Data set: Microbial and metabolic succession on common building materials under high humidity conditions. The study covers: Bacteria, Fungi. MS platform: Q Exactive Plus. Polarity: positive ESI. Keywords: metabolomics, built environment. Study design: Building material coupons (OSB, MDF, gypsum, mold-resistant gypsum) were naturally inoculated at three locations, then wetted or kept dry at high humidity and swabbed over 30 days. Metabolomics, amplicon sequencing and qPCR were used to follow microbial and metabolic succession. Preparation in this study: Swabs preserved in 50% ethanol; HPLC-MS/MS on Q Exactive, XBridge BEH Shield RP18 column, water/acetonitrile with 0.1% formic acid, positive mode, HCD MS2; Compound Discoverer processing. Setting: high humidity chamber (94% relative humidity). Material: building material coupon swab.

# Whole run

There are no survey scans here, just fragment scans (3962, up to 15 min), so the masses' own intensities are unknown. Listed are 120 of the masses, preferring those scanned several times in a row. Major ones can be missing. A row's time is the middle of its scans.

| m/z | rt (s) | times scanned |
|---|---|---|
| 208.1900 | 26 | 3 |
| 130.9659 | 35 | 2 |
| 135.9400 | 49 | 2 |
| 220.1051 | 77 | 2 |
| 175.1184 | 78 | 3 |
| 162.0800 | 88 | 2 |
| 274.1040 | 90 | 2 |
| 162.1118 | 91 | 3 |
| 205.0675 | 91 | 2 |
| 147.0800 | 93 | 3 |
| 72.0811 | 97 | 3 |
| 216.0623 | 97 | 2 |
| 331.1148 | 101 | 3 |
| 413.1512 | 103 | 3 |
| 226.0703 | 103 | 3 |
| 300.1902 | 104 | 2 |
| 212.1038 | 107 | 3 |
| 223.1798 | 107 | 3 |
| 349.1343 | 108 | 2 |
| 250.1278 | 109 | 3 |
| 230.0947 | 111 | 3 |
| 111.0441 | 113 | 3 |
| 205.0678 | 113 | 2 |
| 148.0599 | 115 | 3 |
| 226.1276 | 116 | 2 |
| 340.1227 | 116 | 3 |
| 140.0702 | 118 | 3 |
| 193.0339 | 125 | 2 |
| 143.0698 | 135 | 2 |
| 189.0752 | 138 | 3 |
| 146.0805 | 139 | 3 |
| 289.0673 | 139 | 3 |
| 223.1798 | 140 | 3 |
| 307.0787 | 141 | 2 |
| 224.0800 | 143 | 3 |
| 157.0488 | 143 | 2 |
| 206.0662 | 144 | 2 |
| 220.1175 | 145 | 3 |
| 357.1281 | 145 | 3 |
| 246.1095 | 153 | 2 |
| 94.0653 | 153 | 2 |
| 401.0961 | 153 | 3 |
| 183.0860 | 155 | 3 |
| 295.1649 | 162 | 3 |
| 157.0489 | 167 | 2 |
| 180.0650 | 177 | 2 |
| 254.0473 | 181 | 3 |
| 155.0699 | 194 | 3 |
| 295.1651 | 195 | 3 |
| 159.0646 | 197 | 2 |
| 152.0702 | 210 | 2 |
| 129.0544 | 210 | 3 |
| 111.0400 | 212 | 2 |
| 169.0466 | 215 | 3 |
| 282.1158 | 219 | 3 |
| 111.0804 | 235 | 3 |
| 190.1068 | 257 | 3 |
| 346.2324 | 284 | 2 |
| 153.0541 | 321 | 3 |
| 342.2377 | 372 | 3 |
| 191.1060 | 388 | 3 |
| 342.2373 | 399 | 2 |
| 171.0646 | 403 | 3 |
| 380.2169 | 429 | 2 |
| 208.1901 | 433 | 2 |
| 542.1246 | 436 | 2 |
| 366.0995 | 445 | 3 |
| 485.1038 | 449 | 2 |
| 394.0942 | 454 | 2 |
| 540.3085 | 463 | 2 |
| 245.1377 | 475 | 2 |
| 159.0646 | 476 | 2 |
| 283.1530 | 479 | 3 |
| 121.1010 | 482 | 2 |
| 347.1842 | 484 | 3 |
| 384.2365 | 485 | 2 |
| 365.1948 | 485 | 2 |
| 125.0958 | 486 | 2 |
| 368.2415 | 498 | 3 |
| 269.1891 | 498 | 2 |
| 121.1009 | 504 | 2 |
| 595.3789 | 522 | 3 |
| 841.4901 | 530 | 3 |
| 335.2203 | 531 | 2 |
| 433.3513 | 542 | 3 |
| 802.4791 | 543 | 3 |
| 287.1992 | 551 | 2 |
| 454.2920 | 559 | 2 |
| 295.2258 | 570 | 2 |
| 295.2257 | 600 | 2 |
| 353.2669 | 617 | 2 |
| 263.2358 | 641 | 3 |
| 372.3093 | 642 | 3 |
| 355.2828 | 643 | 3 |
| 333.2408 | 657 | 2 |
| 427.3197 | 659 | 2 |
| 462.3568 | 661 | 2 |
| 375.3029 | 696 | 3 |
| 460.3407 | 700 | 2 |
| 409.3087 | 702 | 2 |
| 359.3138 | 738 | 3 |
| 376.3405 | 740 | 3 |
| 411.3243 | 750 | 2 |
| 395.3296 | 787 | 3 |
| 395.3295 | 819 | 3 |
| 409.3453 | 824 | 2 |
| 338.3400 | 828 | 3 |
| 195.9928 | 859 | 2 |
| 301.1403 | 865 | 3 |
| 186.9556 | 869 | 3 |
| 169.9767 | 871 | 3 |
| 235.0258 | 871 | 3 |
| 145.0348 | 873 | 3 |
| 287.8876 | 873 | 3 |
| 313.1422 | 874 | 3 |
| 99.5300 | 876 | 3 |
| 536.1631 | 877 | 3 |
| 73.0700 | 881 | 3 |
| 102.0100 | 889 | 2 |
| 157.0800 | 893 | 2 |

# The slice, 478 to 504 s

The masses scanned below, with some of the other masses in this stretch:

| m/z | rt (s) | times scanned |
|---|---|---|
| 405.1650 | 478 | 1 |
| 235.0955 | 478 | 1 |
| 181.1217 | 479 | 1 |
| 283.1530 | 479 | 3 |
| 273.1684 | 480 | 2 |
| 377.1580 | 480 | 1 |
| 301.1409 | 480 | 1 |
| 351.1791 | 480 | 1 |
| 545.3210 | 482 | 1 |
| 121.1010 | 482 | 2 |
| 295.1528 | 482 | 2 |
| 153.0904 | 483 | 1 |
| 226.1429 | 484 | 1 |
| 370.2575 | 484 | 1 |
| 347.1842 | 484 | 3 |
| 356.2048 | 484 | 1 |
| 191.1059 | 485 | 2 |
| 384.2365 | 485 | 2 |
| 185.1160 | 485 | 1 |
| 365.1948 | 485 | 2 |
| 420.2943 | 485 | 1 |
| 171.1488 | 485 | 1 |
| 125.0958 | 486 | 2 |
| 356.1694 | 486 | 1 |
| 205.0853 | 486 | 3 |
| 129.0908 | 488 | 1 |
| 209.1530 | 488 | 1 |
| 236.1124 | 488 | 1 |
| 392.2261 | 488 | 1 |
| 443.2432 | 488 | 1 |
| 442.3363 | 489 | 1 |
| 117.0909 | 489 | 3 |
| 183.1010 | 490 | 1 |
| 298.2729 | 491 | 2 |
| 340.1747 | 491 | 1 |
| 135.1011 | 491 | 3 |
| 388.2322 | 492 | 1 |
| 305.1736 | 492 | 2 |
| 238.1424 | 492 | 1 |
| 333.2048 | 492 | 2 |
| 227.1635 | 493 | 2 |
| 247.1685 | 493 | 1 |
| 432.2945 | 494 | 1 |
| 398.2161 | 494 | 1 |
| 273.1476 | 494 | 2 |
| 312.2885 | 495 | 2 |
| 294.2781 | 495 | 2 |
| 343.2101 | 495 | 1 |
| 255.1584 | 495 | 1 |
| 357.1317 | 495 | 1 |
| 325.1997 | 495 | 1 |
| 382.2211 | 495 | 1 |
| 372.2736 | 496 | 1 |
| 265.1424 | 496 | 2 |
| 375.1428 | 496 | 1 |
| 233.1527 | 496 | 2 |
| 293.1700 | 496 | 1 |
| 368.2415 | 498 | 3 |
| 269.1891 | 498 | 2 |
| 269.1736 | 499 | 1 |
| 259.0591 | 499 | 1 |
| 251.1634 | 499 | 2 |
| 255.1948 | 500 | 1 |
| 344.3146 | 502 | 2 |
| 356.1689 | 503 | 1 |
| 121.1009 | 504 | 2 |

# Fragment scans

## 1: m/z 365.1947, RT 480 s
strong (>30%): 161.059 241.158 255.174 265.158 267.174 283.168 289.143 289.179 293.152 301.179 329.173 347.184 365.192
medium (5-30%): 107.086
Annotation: C20H29O6+; most likely C20H28O6 as [M+H]+. No structure assigned.
Fragment ions: 365.192 precursor | 347.184 C20H27O5+ loss of H2O | 329.173 C20H25O4+ loss of 2 H2O | 301.179 C19H25O3+ loss of CH2O2 + H2O | 289.179 C18H25O3+ loss of C2H4O3 | 289.143 C17H21O4+ loss of C3H8O2 | 283.168 C19H23O2+ | 267.174 C19H23O+ | 265.158 C19H21O+ | 255.174 C18H23O+ | 241.158 C17H21O+ | 161.059 C10H9O2+ | 107.086 C8H11+

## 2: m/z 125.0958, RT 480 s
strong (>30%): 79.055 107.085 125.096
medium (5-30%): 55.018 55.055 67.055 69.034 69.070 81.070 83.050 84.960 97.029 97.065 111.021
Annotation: The ion is C8H13O+.
Fragment ions: 125.096 precursor | 107.085 C8H11+ loss of H2O | 97.065 C6H9O+ loss of C2H4 | 83.050 C5H7O+ loss of C3H6 | 81.070 C6H9+ loss of C2H4O | 79.055 C6H7+ loss of C2H6O | 69.070 C5H9+ loss of C3H4O | 69.034 C4H5O+ loss of C4H8 | 67.055 C5H7+ loss of C3H6O | 55.055 C4H7+ loss of C4H6O | 55.018 C3H3O+ loss of C5H10

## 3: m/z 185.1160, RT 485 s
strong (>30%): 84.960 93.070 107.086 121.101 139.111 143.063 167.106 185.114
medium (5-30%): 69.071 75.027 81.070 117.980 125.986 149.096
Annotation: Losses from the precursor: H2O to 167.106, 2 H2O to 149.096, CH2O2 to 139.111, CH2O2 + H2O to 121.101. Low-mass fragments fit 139.111 C9H15O+, 121.101 C9H13+, 107.086 C8H11+, 93.070 C7H9+, 81.070 C6H9+, 69.071 C5H9+.

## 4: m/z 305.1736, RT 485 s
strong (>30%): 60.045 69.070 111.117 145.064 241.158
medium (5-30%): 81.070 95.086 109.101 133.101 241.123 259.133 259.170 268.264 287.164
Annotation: C18H25O4+; most likely C18H24O4 as [M+H]+. No structure assigned.
Fragment ions: 287.164 C18H23O3+ loss of H2O | 259.170 C17H23O2+ loss of CH2O2 | 259.133 C16H19O3+ loss of C2H6O | 241.158 C17H21O+ loss of CH2O2 + H2O | 241.123 C16H17O2+ | 145.064 C10H9O+ | 133.101 C10H13+ | 111.117 C8H15+ | 109.101 C8H13+ | 95.086 C7H11+ | 81.070 C6H9+ | 69.070 C5H9+

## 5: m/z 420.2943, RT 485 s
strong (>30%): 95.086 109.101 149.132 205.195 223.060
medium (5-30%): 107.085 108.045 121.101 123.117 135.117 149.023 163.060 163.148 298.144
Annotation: C21H42NO7+; most likely C21H38O7 as [M+NH4]+. No structure assigned.
Fragment ions: 205.195 C15H25+ | 163.148 C12H19+ | 163.060 C6H11O5+ | 149.132 C11H17+ | 149.023 C8H5O3+ | 135.117 C10H15+ | 123.117 C9H15+ | 121.101 C9H13+ | 109.101 C8H13+ | 107.085 C8H11+ | 95.086 C7H11+

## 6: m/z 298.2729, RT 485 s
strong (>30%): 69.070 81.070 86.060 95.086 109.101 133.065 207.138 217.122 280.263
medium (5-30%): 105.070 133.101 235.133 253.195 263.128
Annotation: The ion is C18H36NO2+.
Fragment ions: 280.263 C18H34NO+ loss of H2O | 133.101 C10H13+ | 109.101 C8H13+ | 105.070 C8H9+ | 95.086 C7H11+ | 81.070 C6H9+ | 69.070 C5H9+

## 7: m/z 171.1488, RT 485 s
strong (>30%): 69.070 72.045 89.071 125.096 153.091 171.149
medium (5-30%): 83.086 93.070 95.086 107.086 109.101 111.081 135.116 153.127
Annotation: C9H19N2O+; most likely C9H18N2O as [M+H]+. No structure assigned.
Fragment ions: 171.149 precursor | 125.096 C8H13O+ loss of CH6N2 | 111.081 C7H11O+ loss of C2H8N2 | 109.101 C8H13+ loss of CH6N2O | 107.086 C8H11+ | 95.086 C7H11+ loss of C2H8N2O | 93.070 C7H9+ | 89.071 C3H9N2O+ loss of C6H10 | 83.086 C6H11+ loss of C3H8N2O | 72.045 C3H6NO+ loss of C6H13N | 69.070 C5H9+

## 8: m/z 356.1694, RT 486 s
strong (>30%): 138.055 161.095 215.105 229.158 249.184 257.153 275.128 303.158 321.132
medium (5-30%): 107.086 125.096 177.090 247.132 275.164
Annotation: Tentative composition C17H26NO7+.
Fragment ions: 321.132 C17H21O6+ loss of H2O + NH3 | 275.128 C16H19O4+ | 249.184 C16H25O2+ | 247.132 C15H19O3+ | 229.158 C16H21O+ | 177.090 C11H13O2+ | 161.095 C11H13O+ | 125.096 C8H13O+ | 107.086 C8H11+

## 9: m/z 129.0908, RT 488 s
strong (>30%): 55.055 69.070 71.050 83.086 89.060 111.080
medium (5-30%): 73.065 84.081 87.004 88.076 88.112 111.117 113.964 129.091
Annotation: Losses from the precursor: H2O to 111.080, CH2O2 to 83.086, C2H4O2 to 69.070. Low-mass fragments fit 111.080 C7H11O+, 89.060 C4H9O2+, 88.076 C4H10NO+, 84.081 C5H10N+, 83.086 C6H11+, 73.065 C4H9O+, 71.050 C4H7O+, 69.070 C5H9+. Commonly read as 89.060 (polyethylene glycol unit), 84.081 (lysine or pipecolate immonium), though other structures fit.

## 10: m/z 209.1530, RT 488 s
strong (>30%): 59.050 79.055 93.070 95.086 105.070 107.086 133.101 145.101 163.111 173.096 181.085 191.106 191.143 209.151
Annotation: The ion is C13H21O2+.
Fragment ions: 209.151 precursor | 191.143 C13H19O+ loss of H2O | 163.111 C11H15O+ loss of C2H6O | 145.101 C11H13+ | 133.101 C10H13+ loss of C3H8O2 | 107.086 C8H11+ | 105.070 C8H9+ | 95.086 C7H11+ | 93.070 C7H9+ | 79.055 C6H7+ | 59.050 C3H7O+

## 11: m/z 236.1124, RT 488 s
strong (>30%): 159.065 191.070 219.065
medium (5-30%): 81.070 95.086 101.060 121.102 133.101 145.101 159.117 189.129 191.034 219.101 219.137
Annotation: Tentative composition C9H18NO6+. This scan alone may not settle the call. Some main peaks are unassigned, so the spectrum may be mixed.

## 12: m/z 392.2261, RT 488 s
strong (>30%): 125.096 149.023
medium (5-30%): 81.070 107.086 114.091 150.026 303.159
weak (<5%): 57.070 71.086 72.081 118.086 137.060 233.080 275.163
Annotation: Tentative composition C18H34NO8+.
Fragment ions: 303.159 C18H23O4+ | 149.023 C8H5O3+ | 137.060 C8H9O2+ | 125.096 C8H13O+ | 114.091 C6H12NO+ | 107.086 C8H11+ | 81.070 C6H9+ | 72.081 C4H10N+ | 71.086 C5H11+

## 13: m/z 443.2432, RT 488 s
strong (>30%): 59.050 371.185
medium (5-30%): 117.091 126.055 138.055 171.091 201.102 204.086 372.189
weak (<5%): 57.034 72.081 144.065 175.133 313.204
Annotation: Low-mass fragments fit 171.091 C11H11N2+, 138.055 C7H8NO2+, 126.055 C6H8NO2+, 117.091 C6H13O2+, 59.050 C3H7O+.

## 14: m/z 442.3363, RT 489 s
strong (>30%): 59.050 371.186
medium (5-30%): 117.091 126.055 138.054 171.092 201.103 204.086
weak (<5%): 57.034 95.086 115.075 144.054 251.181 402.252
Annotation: Likely PPG (7), CC(O)COC(C)COC(C)COC(C)COC(C)COC(C)COC(C)CO (C21H44O8, [M+NH4]+).
Fragment ions: 204.086 C8H14NO5+ | 117.091 C6H13O2+ | 59.050 C3H7O+
Possible structures for C21H44O8 [M+NH4]+ (probability): PPG (7), CC(O)COC(C)COC(C)COC(C)COC(C)COC(C)COC(C)CO 77% | something else 23%

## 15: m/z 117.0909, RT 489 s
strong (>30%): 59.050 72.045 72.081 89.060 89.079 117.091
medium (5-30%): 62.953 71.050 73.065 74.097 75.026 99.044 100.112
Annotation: Tentative composition C6H13O2+.
Fragment ions: 117.091 precursor | 89.060 C4H9O2+ loss of C2H4 | 73.065 C4H9O+ loss of C2H4O | 71.050 C4H7O+ loss of C2H6O | 59.050 C3H7O+ loss of C3H6O

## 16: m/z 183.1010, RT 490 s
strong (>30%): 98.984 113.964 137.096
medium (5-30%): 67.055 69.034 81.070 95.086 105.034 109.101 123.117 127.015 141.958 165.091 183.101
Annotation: C10H15O3+; most likely C10H14O3 as [M+H]+. No structure assigned.

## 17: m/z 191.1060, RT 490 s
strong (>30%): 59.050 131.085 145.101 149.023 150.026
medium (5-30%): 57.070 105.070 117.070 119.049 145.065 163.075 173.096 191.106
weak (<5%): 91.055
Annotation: The ion is C12H15O2+.
Fragment ions: 191.106 precursor | 173.096 C12H13O+ loss of H2O | 163.075 C10H11O2+ loss of C2H4 | 145.101 C11H13+ loss of CH2O2 | 145.065 C10H9O+ loss of C2H6O | 131.085 C10H11+ loss of C2H4O2 | 119.049 C8H7O+ loss of C4H8O | 117.070 C9H9+ loss of C3H6O2 | 105.070 C8H9+ loss of C4H6O2 | 91.055 C7H7+ | 59.050 C3H7O+ | 57.070 C4H9+

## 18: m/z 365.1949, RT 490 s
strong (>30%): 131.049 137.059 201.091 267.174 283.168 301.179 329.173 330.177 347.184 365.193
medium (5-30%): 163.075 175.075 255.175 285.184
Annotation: C20H29O6+; most likely C20H28O6 as [M+H]+. No structure assigned.
Fragment ions: 365.193 precursor | 347.184 C20H27O5+ loss of H2O | 301.179 C19H25O3+ loss of CH2O2 + H2O | 285.184 C19H25O2+ loss of CH4O4 | 267.174 C19H23O+ | 255.175 C18H23O+ | 201.091 C13H13O2+ | 175.075 C11H11O2+ | 163.075 C10H11O2+ | 137.059 C8H9O2+ | 131.049 C9H7O+

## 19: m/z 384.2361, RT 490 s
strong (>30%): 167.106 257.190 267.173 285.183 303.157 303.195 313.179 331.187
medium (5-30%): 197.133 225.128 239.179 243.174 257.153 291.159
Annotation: C20H34NO6+; most likely C20H30O6 as [M+NH4]+. No structure assigned.
Fragment ions: 313.179 C20H25O3+ | 303.195 C19H27O3+ | 291.159 C17H23O4+ | 285.183 C19H25O2+ | 267.173 C19H23O+ | 257.190 C18H25O+ | 257.153 C17H21O2+ | 243.174 C17H23O+ | 239.179 C18H23+ | 197.133 C15H17+ | 167.106 C10H15O2+

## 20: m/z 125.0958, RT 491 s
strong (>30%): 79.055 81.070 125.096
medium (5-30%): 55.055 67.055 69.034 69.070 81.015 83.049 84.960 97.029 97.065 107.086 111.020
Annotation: The ion is C8H13O+.
Fragment ions: 125.096 precursor | 107.086 C8H11+ loss of H2O | 97.065 C6H9O+ loss of C2H4 | 83.049 C5H7O+ loss of C3H6 | 81.070 C6H9+ loss of C2H4O | 79.055 C6H7+ loss of C2H6O | 69.070 C5H9+ loss of C3H4O | 69.034 C4H5O+ loss of C4H8 | 67.055 C5H7+ loss of C3H6O | 55.055 C4H7+ loss of C4H6O

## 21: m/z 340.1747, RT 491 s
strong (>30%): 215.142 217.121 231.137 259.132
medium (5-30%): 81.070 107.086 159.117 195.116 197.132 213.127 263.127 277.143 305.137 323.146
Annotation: C17H26NO6+; most likely C17H22O6 as [M+NH4]+. No structure assigned.
Fragment ions: 305.137 C17H21O5+ loss of H2O + NH3 | 277.143 C16H21O4+ loss of CH5NO2 | 263.127 C15H19O4+ loss of C2H7NO2 | 259.132 C16H19O3+ | 231.137 C15H19O2+ | 217.121 C14H17O2+ | 215.142 C15H19O+ | 213.127 C15H17O+ | 197.132 C15H17+ | 195.116 C15H15+ | 159.117 C12H15+ | 107.086 C8H11+ | 81.070 C6H9+

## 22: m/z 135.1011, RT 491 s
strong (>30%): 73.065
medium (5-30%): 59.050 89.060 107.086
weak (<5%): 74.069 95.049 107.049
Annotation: The ion is C6H15O3+. Class: Organooxygen compounds.
Fragment ions: 89.060 C4H9O2+ loss of C2H6O | 73.065 C4H9O+ loss of C2H6O2 | 59.050 C3H7O+ loss of C3H8O2

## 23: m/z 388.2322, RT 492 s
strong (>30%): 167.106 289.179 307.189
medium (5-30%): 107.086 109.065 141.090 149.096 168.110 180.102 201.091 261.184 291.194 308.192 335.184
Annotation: C19H34NO7+; most likely C19H30O7 as [M+NH4]+. No structure assigned.
Fragment ions: 335.184 C19H27O5+ loss of 2 H2O + NH3 | 307.189 C18H27O4+ | 291.194 C18H27O3+ | 289.179 C18H25O3+ | 261.184 C17H25O2+ | 201.091 C13H13O2+ | 180.102 C10H14NO2+ | 167.106 C10H15O2+ | 149.096 C10H13O+ | 141.090 C8H13O2+ | 109.065 C7H9O+ | 107.086 C8H11+

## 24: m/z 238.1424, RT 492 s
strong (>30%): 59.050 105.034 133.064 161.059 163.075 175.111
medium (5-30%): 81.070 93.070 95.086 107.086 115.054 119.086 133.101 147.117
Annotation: C13H20NO3+; most likely C13H16O3 as [M+NH4]+. No structure assigned.
Fragment ions: 175.111 C12H15O+ loss of CH5NO2 | 163.075 C10H11O2+ loss of C3H9NO | 161.059 C10H9O2+ | 147.117 C11H15+ loss of C2H5NO3 | 133.101 C10H13+ | 133.064 C9H9O+ | 119.086 C9H11+ | 115.054 C9H7+ | 107.086 C8H11+ | 105.034 C7H5O+ | 95.086 C7H11+ | 93.070 C7H9+ | 81.070 C6H9+ | 59.050 C3H7O+

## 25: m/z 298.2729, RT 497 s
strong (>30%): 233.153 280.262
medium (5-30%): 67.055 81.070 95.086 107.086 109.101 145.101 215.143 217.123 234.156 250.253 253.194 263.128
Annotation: The ion is C18H36NO2+.
Fragment ions: 280.262 C18H34NO+ loss of H2O | 250.253 C17H32N+ loss of CH4O2 | 145.101 C11H13+ | 109.101 C8H13+ | 107.086 C8H11+ | 95.086 C7H11+ | 81.070 C6H9+ | 67.055 C5H7+

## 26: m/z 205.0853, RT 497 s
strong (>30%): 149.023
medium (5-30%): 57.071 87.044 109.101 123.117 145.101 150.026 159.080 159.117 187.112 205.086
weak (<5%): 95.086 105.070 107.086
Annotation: The ion is C12H13O3+.
Fragment ions: 205.086 precursor | 159.080 C11H11O+ loss of CH2O2 | 149.023 C8H5O3+ loss of C4H8 | 87.044 C4H7O2+ | 57.071 C4H9+

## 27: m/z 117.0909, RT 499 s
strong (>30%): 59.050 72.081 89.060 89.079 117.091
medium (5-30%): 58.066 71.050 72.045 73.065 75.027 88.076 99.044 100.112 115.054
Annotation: Tentative composition C6H13O2+.
Fragment ions: 117.091 precursor | 89.060 C4H9O2+ loss of C2H4 | 73.065 C4H9O+ loss of C2H4O | 71.050 C4H7O+ loss of C2H6O | 59.050 C3H7O+ loss of C3H6O

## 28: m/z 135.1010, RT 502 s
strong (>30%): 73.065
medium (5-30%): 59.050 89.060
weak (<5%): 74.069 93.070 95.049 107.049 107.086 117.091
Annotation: The ion is C6H15O3+. Class: Organooxygen compounds.
Fragment ions: 89.060 C4H9O2+ loss of C2H6O | 73.065 C4H9O+ loss of C2H6O2 | 59.050 C3H7O+ loss of C3H8O2

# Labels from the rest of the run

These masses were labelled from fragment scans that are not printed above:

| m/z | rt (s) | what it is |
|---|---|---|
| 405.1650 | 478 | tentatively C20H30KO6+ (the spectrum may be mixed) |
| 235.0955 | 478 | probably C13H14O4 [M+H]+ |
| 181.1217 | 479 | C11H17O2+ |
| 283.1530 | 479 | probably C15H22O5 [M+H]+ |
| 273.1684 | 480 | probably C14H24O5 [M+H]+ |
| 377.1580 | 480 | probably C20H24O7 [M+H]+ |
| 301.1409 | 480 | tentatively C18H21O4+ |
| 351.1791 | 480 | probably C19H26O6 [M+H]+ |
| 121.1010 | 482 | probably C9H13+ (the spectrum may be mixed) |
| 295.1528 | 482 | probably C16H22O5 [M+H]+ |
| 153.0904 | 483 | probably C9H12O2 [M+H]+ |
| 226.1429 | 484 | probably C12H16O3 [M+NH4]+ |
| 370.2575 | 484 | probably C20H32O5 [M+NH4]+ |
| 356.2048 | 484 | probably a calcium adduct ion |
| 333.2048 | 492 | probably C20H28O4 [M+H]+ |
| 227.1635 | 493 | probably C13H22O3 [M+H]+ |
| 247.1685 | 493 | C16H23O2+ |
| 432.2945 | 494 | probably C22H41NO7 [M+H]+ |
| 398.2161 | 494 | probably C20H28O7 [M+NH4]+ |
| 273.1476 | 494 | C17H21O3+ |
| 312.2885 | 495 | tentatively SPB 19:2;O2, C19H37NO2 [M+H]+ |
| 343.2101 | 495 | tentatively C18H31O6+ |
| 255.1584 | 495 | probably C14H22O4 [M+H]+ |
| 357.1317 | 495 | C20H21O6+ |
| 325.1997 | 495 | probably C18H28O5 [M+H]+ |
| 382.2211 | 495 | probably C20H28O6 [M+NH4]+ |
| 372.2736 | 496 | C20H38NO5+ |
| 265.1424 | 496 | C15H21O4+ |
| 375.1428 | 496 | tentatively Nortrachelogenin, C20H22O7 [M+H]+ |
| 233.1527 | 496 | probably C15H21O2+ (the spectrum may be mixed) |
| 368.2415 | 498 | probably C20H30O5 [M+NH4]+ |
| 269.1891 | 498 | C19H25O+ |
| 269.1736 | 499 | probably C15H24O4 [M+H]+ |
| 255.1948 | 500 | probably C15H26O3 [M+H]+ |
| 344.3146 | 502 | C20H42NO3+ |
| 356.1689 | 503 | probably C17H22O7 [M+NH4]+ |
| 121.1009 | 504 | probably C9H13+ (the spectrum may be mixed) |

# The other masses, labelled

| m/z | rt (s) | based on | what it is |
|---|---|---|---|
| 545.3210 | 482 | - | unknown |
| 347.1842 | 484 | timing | probably [M+H-H2O]+ of the molecule that gives 365.1948 (C20H28O6) |
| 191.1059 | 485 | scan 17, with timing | probably [M+H-H2O]+ of the molecule that gives 226.1429 (C12H16O3) |
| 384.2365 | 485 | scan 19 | probably C20H30O6 [M+NH4]+ |
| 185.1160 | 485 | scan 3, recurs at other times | unknown (perhaps background, or a peak's tail) |
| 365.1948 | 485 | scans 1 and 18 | probably C20H28O6 [M+H]+ |
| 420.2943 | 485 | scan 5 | probably C21H38O7 [M+NH4]+ |
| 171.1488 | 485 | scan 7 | probably C9H18N2O [M+H]+ |
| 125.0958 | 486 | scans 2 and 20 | C8H13O+ |
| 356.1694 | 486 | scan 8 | tentatively C17H26NO7+ |
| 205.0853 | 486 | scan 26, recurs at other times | C12H13O3+ (perhaps background, or a peak's tail) |
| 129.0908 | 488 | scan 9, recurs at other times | unknown (perhaps background, or a peak's tail) |
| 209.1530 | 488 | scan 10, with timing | probably [M+H-H2O]+ of the molecule that gives 227.1635 (C13H22O3) |
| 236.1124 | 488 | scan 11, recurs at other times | tentatively C9H18NO6+ (the spectrum may be mixed) (perhaps background, or a peak's tail) |
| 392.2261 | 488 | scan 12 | tentatively C18H34NO8+ |
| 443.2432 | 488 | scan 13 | unknown |
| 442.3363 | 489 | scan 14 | likely PPG (7), C21H44O8 [M+NH4]+, usually a lab contaminant |
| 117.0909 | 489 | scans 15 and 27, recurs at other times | tentatively C6H13O2+ (perhaps background, or a peak's tail) |
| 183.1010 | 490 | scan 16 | probably C10H14O3 [M+H]+ |
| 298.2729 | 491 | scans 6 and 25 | C18H36NO2+ |
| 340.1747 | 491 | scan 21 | probably C17H22O6 [M+NH4]+ |
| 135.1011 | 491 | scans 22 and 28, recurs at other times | C6H15O3+ (perhaps background, or a peak's tail) |
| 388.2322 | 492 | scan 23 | probably C19H30O7 [M+NH4]+ |
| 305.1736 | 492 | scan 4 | probably C18H24O4 [M+H]+ |
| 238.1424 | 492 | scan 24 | probably C13H16O3 [M+NH4]+ |
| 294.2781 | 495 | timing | probably [M+H-H2O]+ of the molecule that gives 312.2885 (tentatively SPB 19:2;O2) |
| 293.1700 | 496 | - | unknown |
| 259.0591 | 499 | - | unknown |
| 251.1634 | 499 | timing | probably [M+H-H2O]+ of the molecule that gives 269.1736 (C15H24O4) |

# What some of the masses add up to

- At 484 s, 2 masses probably come from one molecule, C12H16O3: 226.1429 [M+NH4]+ and 191.1059 [M+H-H2O]+.
- At 485 s, 2 masses probably come from one molecule, C20H28O6: 365.1948 [M+H]+ and 347.1842 [M+H-H2O]+.
- At 493 s, 2 masses probably come from one molecule, C13H22O3: 227.1635 [M+H]+ and 209.1530 [M+H-H2O]+.
- At 495 s, 2 masses probably come from one molecule, tentatively SPB 19:2;O2 (C19H37NO2): 312.2885 [M+H]+ and 294.2781 [M+H-H2O]+.
- At 499 s, 2 masses probably come from one molecule, C15H24O4: 269.1736 [M+H]+ and 251.1634 [M+H-H2O]+.